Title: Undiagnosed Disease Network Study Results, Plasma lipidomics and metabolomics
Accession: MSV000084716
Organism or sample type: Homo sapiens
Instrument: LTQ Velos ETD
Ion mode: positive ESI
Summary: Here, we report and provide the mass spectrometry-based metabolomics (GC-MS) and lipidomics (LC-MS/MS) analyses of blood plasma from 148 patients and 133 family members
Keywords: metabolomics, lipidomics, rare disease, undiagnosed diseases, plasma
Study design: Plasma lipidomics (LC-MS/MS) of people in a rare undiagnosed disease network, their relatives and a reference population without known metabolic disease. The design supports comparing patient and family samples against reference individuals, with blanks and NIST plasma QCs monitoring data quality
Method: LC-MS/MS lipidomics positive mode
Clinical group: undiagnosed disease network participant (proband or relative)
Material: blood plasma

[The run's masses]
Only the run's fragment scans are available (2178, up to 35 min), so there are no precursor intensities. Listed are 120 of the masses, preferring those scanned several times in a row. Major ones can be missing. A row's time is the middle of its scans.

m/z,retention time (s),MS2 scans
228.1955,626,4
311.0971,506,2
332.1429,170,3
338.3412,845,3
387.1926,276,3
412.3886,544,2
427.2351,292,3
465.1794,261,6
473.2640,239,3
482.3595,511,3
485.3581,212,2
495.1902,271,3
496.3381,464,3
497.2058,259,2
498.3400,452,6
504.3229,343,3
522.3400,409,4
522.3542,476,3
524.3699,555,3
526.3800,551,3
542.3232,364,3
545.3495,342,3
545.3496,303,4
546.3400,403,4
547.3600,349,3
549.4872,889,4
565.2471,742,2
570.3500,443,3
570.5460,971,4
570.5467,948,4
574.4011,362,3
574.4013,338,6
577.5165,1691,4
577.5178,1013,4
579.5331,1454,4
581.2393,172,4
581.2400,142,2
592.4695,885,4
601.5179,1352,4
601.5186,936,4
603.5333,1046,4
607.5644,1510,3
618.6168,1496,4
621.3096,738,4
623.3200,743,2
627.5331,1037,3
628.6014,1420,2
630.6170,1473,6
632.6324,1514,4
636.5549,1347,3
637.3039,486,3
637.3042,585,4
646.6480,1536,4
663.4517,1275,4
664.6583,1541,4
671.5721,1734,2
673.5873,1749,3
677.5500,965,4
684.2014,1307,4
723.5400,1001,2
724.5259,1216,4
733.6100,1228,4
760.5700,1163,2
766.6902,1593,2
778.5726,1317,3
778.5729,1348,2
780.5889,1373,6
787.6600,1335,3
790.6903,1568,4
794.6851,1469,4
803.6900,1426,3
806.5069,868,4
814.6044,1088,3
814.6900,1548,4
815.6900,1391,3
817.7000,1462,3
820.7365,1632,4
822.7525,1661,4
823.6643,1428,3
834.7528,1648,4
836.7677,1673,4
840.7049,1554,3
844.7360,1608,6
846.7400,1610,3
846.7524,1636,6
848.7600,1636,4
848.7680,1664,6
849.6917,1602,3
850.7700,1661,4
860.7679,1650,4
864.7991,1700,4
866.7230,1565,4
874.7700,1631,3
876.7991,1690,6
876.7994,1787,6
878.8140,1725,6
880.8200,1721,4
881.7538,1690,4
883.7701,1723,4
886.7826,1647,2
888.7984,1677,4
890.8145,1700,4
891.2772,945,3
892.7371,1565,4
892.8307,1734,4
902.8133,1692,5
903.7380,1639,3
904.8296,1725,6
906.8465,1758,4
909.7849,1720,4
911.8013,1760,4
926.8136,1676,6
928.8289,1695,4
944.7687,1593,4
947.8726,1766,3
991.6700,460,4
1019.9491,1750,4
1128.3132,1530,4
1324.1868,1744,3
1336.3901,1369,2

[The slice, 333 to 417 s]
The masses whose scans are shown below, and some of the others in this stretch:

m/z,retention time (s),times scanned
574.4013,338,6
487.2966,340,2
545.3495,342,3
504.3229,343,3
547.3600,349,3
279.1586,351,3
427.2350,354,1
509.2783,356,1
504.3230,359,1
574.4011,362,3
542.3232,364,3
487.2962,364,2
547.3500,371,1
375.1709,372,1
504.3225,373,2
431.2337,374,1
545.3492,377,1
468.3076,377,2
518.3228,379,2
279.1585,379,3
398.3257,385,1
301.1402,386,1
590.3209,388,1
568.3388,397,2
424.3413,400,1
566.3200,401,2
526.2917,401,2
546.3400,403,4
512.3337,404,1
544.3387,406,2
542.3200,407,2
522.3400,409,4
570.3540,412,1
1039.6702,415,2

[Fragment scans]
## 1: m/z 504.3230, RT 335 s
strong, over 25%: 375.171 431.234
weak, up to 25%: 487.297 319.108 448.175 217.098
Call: Best ion formula, uncertain: C29H47NO4P+. (p = 0.59).
Fragment ions: 487.297 C29H44O4P+ (NH3 lost); 431.234 C25H36O4P+ (C4H11N lost); 375.171 C21H28O4P+; 319.108 C17H20O4P+
Ranked candidates for C29H43O4P [M+NH4]+: CC(C)(C)c1cc2c(c(C(C)(C)C)c1)OP(=O)(O)Oc1c(cc(C(C)(C)C)cc1C(C)(C)C)C2 0.47; something else 0.53

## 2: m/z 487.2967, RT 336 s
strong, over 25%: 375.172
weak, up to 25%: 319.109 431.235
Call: [M+H]+ of C29H43O4P; best candidate, uncertain: CC(C)(C)c1cc2c(c(C(C)(C)C)c1)OP(=O)(O)Oc1c(cc(C(C)(C)C)cc1C(C)(C)C)C2. (p = 0.54).
Fragment ions: 431.235 C25H36O4P+ (C4H8 lost); 375.172 C21H28O4P+; 319.109 C17H20O4P+
Ranked candidates for C29H43O4P [M+H]+: CC(C)(C)c1cc2c(c(C(C)(C)C)c1)OP(=O)(O)Oc1c(cc(C(C)(C)C)cc1C(C)(C)C)C2 0.54; CC(C)(C)c1ccc2c(C(C)(C)C)c1Cc1c(C(C)(C)C)ccc(c1C(C)(C)C)OP(=O)(O)O2 0.04; COP1(=O)Oc2c(cc(C(C)(C)C)cc2C(C)(C)C)-c2cc(C(C)(C)C)cc(C(C)(C)C)c2O1 0.04; CC(C)(C)c1cc2c(c(C(C)(C)C)c1)Cc1c(cc(C(C)(C)C)cc1C(C)(C)C)OP(=O)(O)O2 0.04; something else 0.34

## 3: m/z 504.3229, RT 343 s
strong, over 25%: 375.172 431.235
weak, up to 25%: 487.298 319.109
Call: Appears at about the same time as scan 2, and together they fit one molecule, C29H43O4P, as [M+H]+ there and [M+NH4]+ here. The ion is then C29H47NO4P+.
Fragment ions: 487.298 C29H44O4P+ (NH3 lost); 431.235 C25H36O4P+ (C4H11N lost); 375.172 C21H28O4P+; 319.109 C17H20O4P+
Ranked candidates for C29H43O4P [M+NH4]+: CC(C)(C)c1cc2c(c(C(C)(C)C)c1)OP(=O)(O)Oc1c(cc(C(C)(C)C)cc1C(C)(C)C)C2 0.47; something else 0.53

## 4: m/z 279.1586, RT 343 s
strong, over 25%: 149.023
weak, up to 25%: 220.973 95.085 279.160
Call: Ion C16H23O4+, likely [M+H]+ of C16H22O4; structure open. (p = 0.95). Likely class: Benzene and substituted derivatives.
Fragment ions: 279.160 C16H23O4+ precursor; 149.023 C8H5O3+

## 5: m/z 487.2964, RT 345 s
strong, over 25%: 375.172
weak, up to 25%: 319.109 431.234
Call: [M+H]+ of C29H43O4P; best candidate, uncertain: CC(C)(C)c1cc2c(c(C(C)(C)C)c1)OP(=O)(O)Oc1c(cc(C(C)(C)C)cc1C(C)(C)C)C2. (p = 0.54). Likely class: Organic phosphoric acids and derivatives.
Fragment ions: 431.234 C25H36O4P+ (C4H8 lost); 375.172 C21H28O4P+; 319.109 C17H20O4P+
Ranked candidates for C29H43O4P [M+H]+: CC(C)(C)c1cc2c(c(C(C)(C)C)c1)OP(=O)(O)Oc1c(cc(C(C)(C)C)cc1C(C)(C)C)C2 0.54; CC(C)(C)c1ccc2c(C(C)(C)C)c1Cc1c(C(C)(C)C)ccc(c1C(C)(C)C)OP(=O)(O)O2 0.04; COP1(=O)Oc2c(cc(C(C)(C)C)cc2C(C)(C)C)-c2cc(C(C)(C)C)cc(C(C)(C)C)c2O1 0.04; CC(C)(C)c1cc2c(c(C(C)(C)C)c1)Cc1c(cc(C(C)(C)C)cc1C(C)(C)C)OP(=O)(O)O2 0.04; something else 0.34

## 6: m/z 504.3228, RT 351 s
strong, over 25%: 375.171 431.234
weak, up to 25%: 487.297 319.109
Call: This mass peaks at the same time as that of scan 2, and the two masses fit one molecule, C29H43O4P, as [M+H]+ there and [M+NH4]+ here. That would make the ion C29H47NO4P+.
Fragment ions: 487.297 C29H44O4P+ (NH3 lost); 431.234 C25H36O4P+ (C4H11N lost); 375.171 C21H28O4P+; 319.109 C17H20O4P+
Ranked candidates for C29H43O4P [M+NH4]+: CC(C)(C)c1cc2c(c(C(C)(C)C)c1)OP(=O)(O)Oc1c(cc(C(C)(C)C)cc1C(C)(C)C)C2 0.47; something else 0.53

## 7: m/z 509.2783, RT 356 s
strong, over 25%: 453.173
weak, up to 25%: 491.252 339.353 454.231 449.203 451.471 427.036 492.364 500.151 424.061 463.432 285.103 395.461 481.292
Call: The ion is C29H43NaO4P+. This ion alone may not settle the call.

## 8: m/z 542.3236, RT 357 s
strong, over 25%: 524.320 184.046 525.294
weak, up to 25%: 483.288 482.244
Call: Best ion formula, uncertain: C28H49NO7P+. This scan alone may not settle the call.

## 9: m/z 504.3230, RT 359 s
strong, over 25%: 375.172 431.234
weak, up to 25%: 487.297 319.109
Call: Best ion formula, uncertain: C29H47NO4P+. (p = 0.59).
Fragment ions: 487.297 C29H44O4P+ (NH3 lost); 431.234 C25H36O4P+ (C4H11N lost); 375.172 C21H28O4P+; 319.109 C17H20O4P+
Ranked candidates for C29H43O4P [M+NH4]+: CC(C)(C)c1cc2c(c(C(C)(C)C)c1)OP(=O)(O)Oc1c(cc(C(C)(C)C)cc1C(C)(C)C)C2 0.47; something else 0.53

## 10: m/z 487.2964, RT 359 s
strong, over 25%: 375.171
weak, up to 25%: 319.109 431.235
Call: [M+H]+ of C29H43O4P; best candidate, uncertain: CC(C)(C)c1cc2c(c(C(C)(C)C)c1)OP(=O)(O)Oc1c(cc(C(C)(C)C)cc1C(C)(C)C)C2. (p = 0.54). Likely class: Organic phosphoric acids and derivatives.
Fragment ions: 431.235 C25H36O4P+ (C4H8 lost); 375.171 C21H28O4P+; 319.109 C17H20O4P+
Ranked candidates for C29H43O4P [M+H]+: CC(C)(C)c1cc2c(c(C(C)(C)C)c1)OP(=O)(O)Oc1c(cc(C(C)(C)C)cc1C(C)(C)C)C2 0.54; CC(C)(C)c1ccc2c(C(C)(C)C)c1Cc1c(C(C)(C)C)ccc(c1C(C)(C)C)OP(=O)(O)O2 0.04; COP1(=O)Oc2c(cc(C(C)(C)C)cc2C(C)(C)C)-c2cc(C(C)(C)C)cc(C(C)(C)C)c2O1 0.04; CC(C)(C)c1cc2c(c(C(C)(C)C)c1)Cc1c(cc(C(C)(C)C)cc1C(C)(C)C)OP(=O)(O)O2 0.04; something else 0.34

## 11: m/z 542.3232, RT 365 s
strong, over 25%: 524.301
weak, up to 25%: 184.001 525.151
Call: Best ion formula, uncertain: C28H49NO7P+. Some main peaks are unassigned, so the spectrum may be mixed.

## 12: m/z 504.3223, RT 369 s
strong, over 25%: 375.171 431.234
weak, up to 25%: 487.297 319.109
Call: Best ion formula, uncertain: C29H47NO4P+. (p = 0.59).
Fragment ions: 487.297 C29H44O4P+ (NH3 lost); 431.234 C25H36O4P+ (C4H11N lost); 375.171 C21H28O4P+; 319.109 C17H20O4P+
Ranked candidates for C29H43O4P [M+NH4]+: CC(C)(C)c1cc2c(c(C(C)(C)C)c1)OP(=O)(O)Oc1c(cc(C(C)(C)C)cc1C(C)(C)C)C2 0.47; something else 0.53

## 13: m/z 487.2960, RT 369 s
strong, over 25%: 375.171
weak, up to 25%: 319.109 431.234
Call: [M+H]+ of C29H43O4P; best candidate, uncertain: CC(C)(C)c1cc2c(c(C(C)(C)C)c1)OP(=O)(O)Oc1c(cc(C(C)(C)C)cc1C(C)(C)C)C2. (p = 0.54). Likely class: Organic phosphoric acids and derivatives.
Fragment ions: 431.234 C25H36O4P+ (C4H8 lost); 375.171 C21H28O4P+; 319.109 C17H20O4P+
Ranked candidates for C29H43O4P [M+H]+: CC(C)(C)c1cc2c(c(C(C)(C)C)c1)OP(=O)(O)Oc1c(cc(C(C)(C)C)cc1C(C)(C)C)C2 0.54; CC(C)(C)c1ccc2c(C(C)(C)C)c1Cc1c(C(C)(C)C)ccc(c1C(C)(C)C)OP(=O)(O)O2 0.04; COP1(=O)Oc2c(cc(C(C)(C)C)cc2C(C)(C)C)-c2cc(C(C)(C)C)cc(C(C)(C)C)c2O1 0.04; CC(C)(C)c1cc2c(c(C(C)(C)C)c1)Cc1c(cc(C(C)(C)C)cc1C(C)(C)C)OP(=O)(O)O2 0.04; something else 0.34

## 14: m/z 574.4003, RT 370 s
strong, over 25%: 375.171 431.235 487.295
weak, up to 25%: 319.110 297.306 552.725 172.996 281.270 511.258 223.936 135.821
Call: Candidate ion formulas, none certain: C34H57NO4P+ 0.28. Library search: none.

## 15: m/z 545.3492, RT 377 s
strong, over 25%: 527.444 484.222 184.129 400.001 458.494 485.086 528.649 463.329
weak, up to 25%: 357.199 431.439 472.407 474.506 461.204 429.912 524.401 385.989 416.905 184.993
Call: Best ion formula, uncertain: C31H50N2O4P+. This ion alone may not settle the call. Some main peaks are unassigned, so the spectrum may be mixed.

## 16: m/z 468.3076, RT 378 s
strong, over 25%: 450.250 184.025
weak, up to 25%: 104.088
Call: The ion is C22H47NO7P+. This scan alone may not settle the call. Some main peaks are unassigned, so the spectrum may be mixed.

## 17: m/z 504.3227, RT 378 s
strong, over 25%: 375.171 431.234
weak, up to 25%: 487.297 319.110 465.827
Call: Best ion formula, uncertain: C29H47NO4P+. (p = 0.59).
Fragment ions: 487.297 C29H44O4P+ (NH3 lost); 431.234 C25H36O4P+ (C4H11N lost); 375.171 C21H28O4P+; 319.110 C17H20O4P+
Ranked candidates for C29H43O4P [M+NH4]+: CC(C)(C)c1cc2c(c(C(C)(C)C)c1)OP(=O)(O)Oc1c(cc(C(C)(C)C)cc1C(C)(C)C)C2 0.47; something else 0.53

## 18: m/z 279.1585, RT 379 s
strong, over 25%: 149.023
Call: [M+H]+ of C16H22O4; a weak lead is Dibutyl phthalate, CCCCOC(=O)c1ccccc1C(=O)OCCCC or something close to it. (p = 0.52). Likely class: Benzene and substituted derivatives.
Fragment ions: 149.023 C8H5O3+

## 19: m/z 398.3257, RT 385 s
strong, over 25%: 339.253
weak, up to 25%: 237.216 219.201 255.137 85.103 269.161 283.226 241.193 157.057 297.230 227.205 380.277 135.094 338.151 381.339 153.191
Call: Best ion formula, uncertain: C23H44NO4+. (p = 0.76). Likely class: Fatty Acyls.
Fragment ions: 339.253 C20H35O4+ (C3H9N lost); 283.226 C17H31O3+

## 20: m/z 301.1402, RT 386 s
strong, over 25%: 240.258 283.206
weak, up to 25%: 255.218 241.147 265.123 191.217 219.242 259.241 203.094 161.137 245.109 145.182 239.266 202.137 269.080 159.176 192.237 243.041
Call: The ion is C16H22NaO4+. This ion alone may not settle the call. Some main peaks are unassigned, so the spectrum may be mixed.

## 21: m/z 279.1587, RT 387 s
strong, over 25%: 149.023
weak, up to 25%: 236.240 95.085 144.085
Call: Ion C16H23O4+, likely [M+H]+ of C16H22O4; structure open. (p = 0.82). Likely class: Benzene and substituted derivatives.
Fragment ions: 149.023 C8H5O3+

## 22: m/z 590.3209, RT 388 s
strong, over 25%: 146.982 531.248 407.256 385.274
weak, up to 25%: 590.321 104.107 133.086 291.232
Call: Probably LPC 22:6, C30H50NO7P, as [M+Na]+. (p = 0.76).
Fragment ions: 590.321 C30H50NNaO7P+ precursor; 531.248 C27H41NaO7P+ (C3H9N lost); 385.274 C25H37O3+; 146.982 C2H5NaO4P+

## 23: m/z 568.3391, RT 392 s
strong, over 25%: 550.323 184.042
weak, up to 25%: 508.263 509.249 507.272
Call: The ion is C30H51NO7P+. This scan alone may not settle the call.

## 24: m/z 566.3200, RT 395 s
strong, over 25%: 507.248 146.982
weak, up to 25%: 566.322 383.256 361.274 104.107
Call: Probably LPC 20:4, C28H50NO7P, as [M+Na]+. (p = 0.82).
Fragment ions: 566.322 C28H50NNaO7P+ precursor; 507.248 C25H41NaO7P+ (C3H9N lost); 361.274 C23H37O3+; 146.982 C2H5NaO4P+

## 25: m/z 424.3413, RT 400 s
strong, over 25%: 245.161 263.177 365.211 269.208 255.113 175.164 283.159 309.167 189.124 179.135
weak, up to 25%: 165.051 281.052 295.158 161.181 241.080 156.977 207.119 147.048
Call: Best ion formula, uncertain: C25H46NO4+. Some main peaks are unassigned, so the spectrum may be mixed.

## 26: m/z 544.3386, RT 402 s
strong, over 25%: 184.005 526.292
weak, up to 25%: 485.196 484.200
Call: Best ion formula, uncertain: C28H51NO7P+. This scan alone may not settle the call. Some main peaks are unassigned, so the spectrum may be mixed.

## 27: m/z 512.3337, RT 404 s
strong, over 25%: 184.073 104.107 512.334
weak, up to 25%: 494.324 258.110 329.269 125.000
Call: A weak lead: LPC 16:0;O, C24H50NO8P, [M+H]+. (p = 0.99).
Fragment ions: 512.334 C24H51NO8P+ precursor; 494.324 C24H49NO7P+ (H2O lost); 258.110 C8H21NO6P+; 184.073 C5H15NO4P+; 104.107 C5H14NO+

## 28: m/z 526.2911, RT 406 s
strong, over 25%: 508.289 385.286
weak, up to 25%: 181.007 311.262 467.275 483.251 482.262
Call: Best ion formula, uncertain: C30H36N7O2+. This scan alone may not settle the call. Some main peaks are unassigned, so the spectrum may be mixed.

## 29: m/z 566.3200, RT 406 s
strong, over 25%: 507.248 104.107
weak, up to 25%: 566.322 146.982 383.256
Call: Probably LPC 20:4, C28H50NO7P, as [M+Na]+. (p = 0.89).
Fragment ions: 566.322 C28H50NNaO7P+ precursor; 507.248 C25H41NaO7P+ (C3H9N lost); 146.982 C2H5NaO4P+; 104.107 C5H14NO+

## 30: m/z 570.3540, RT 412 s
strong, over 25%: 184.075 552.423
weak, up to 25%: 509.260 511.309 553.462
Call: Ion C30H53NO7P+, likely [M+H]+ of C30H52NO7P; structure open. Some main peaks are unassigned, so the spectrum may be mixed.

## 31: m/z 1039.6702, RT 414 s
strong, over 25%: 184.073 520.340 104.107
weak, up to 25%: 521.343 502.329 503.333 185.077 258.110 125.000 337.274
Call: Best ion formula, uncertain: C52H101N2O14P2+. (p = 0.84).
Fragment ions: 184.073 C5H15NO4P+; 104.107 C5H14NO+

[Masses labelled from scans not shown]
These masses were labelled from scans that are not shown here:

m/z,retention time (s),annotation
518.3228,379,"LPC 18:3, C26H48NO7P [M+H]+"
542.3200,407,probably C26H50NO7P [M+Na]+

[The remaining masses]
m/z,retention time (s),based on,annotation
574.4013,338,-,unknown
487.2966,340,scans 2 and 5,"tentatively CC(C)(C)c1cc2c(c(C(C)(C)C)c1)OP(=O)(O)Oc1c(cc(C(C)(C)C)cc1C(C)(C)C)C2, C29H43O4P [M+H]+, usually a lab contaminant"
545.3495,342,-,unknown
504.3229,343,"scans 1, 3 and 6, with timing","probably [M+NH4]+ of the molecule that gives 487.2966 (C29H43O4P), usually a lab contaminant"
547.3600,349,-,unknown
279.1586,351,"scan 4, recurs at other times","probably C16H22O4 [M+H]+ (perhaps background, or a peak's tail)"
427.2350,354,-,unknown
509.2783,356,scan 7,probably C29H43NaO4P+
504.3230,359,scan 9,tentatively C29H47NO4P+
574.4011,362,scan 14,unknown
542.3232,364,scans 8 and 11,tentatively C28H49NO7P+
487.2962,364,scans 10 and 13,"tentatively CC(C)(C)c1cc2c(c(C(C)(C)C)c1)OP(=O)(O)Oc1c(cc(C(C)(C)C)cc1C(C)(C)C)C2, C29H43O4P [M+H]+, usually a lab contaminant"
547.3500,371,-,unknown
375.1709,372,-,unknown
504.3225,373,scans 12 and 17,tentatively C29H47NO4P+
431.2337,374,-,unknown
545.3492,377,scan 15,tentatively C31H50N2O4P+ (the spectrum may be mixed)
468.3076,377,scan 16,probably C22H47NO7P+ (the spectrum may be mixed)
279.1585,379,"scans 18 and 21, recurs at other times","tentatively Dibutyl phthalate or an isomer, C16H22O4 [M+H]+, usually a lab contaminant (perhaps background, or a peak's tail)"
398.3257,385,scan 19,tentatively C23H44NO4+
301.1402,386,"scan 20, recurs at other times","probably C16H22NaO4+ (the spectrum may be mixed) (perhaps background, or a peak's tail)"
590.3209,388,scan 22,"likely LPC 22:6, C30H50NO7P [M+Na]+"
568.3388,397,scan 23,probably C30H51NO7P+
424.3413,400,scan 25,tentatively C25H46NO4+ (the spectrum may be mixed)
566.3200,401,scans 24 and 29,"likely LPC 20:4, C28H50NO7P [M+Na]+"
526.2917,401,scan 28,tentatively C30H36N7O2+ (the spectrum may be mixed)
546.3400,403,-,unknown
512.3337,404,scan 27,"tentatively LPC 16:0;O, C24H50NO8P [M+H]+"
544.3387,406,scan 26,tentatively C28H51NO7P+ (the spectrum may be mixed)
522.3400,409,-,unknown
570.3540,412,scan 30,probably C30H52NO7P [M+H]+ (the spectrum may be mixed)
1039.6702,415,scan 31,tentatively C52H101N2O14P2+

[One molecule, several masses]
- At 340 s, 2 masses probably come from one molecule, tentatively CC(C)(C)c1cc2c(c(C(C)(C)C)c1)OP(=O)(O)Oc1c(cc(C(C)(C)C)cc1C(C)(C)C)C2 (C29H43O4P), usually a lab contaminant: 487.2966 [M+H]+ and 504.3229 [M+NH4]+.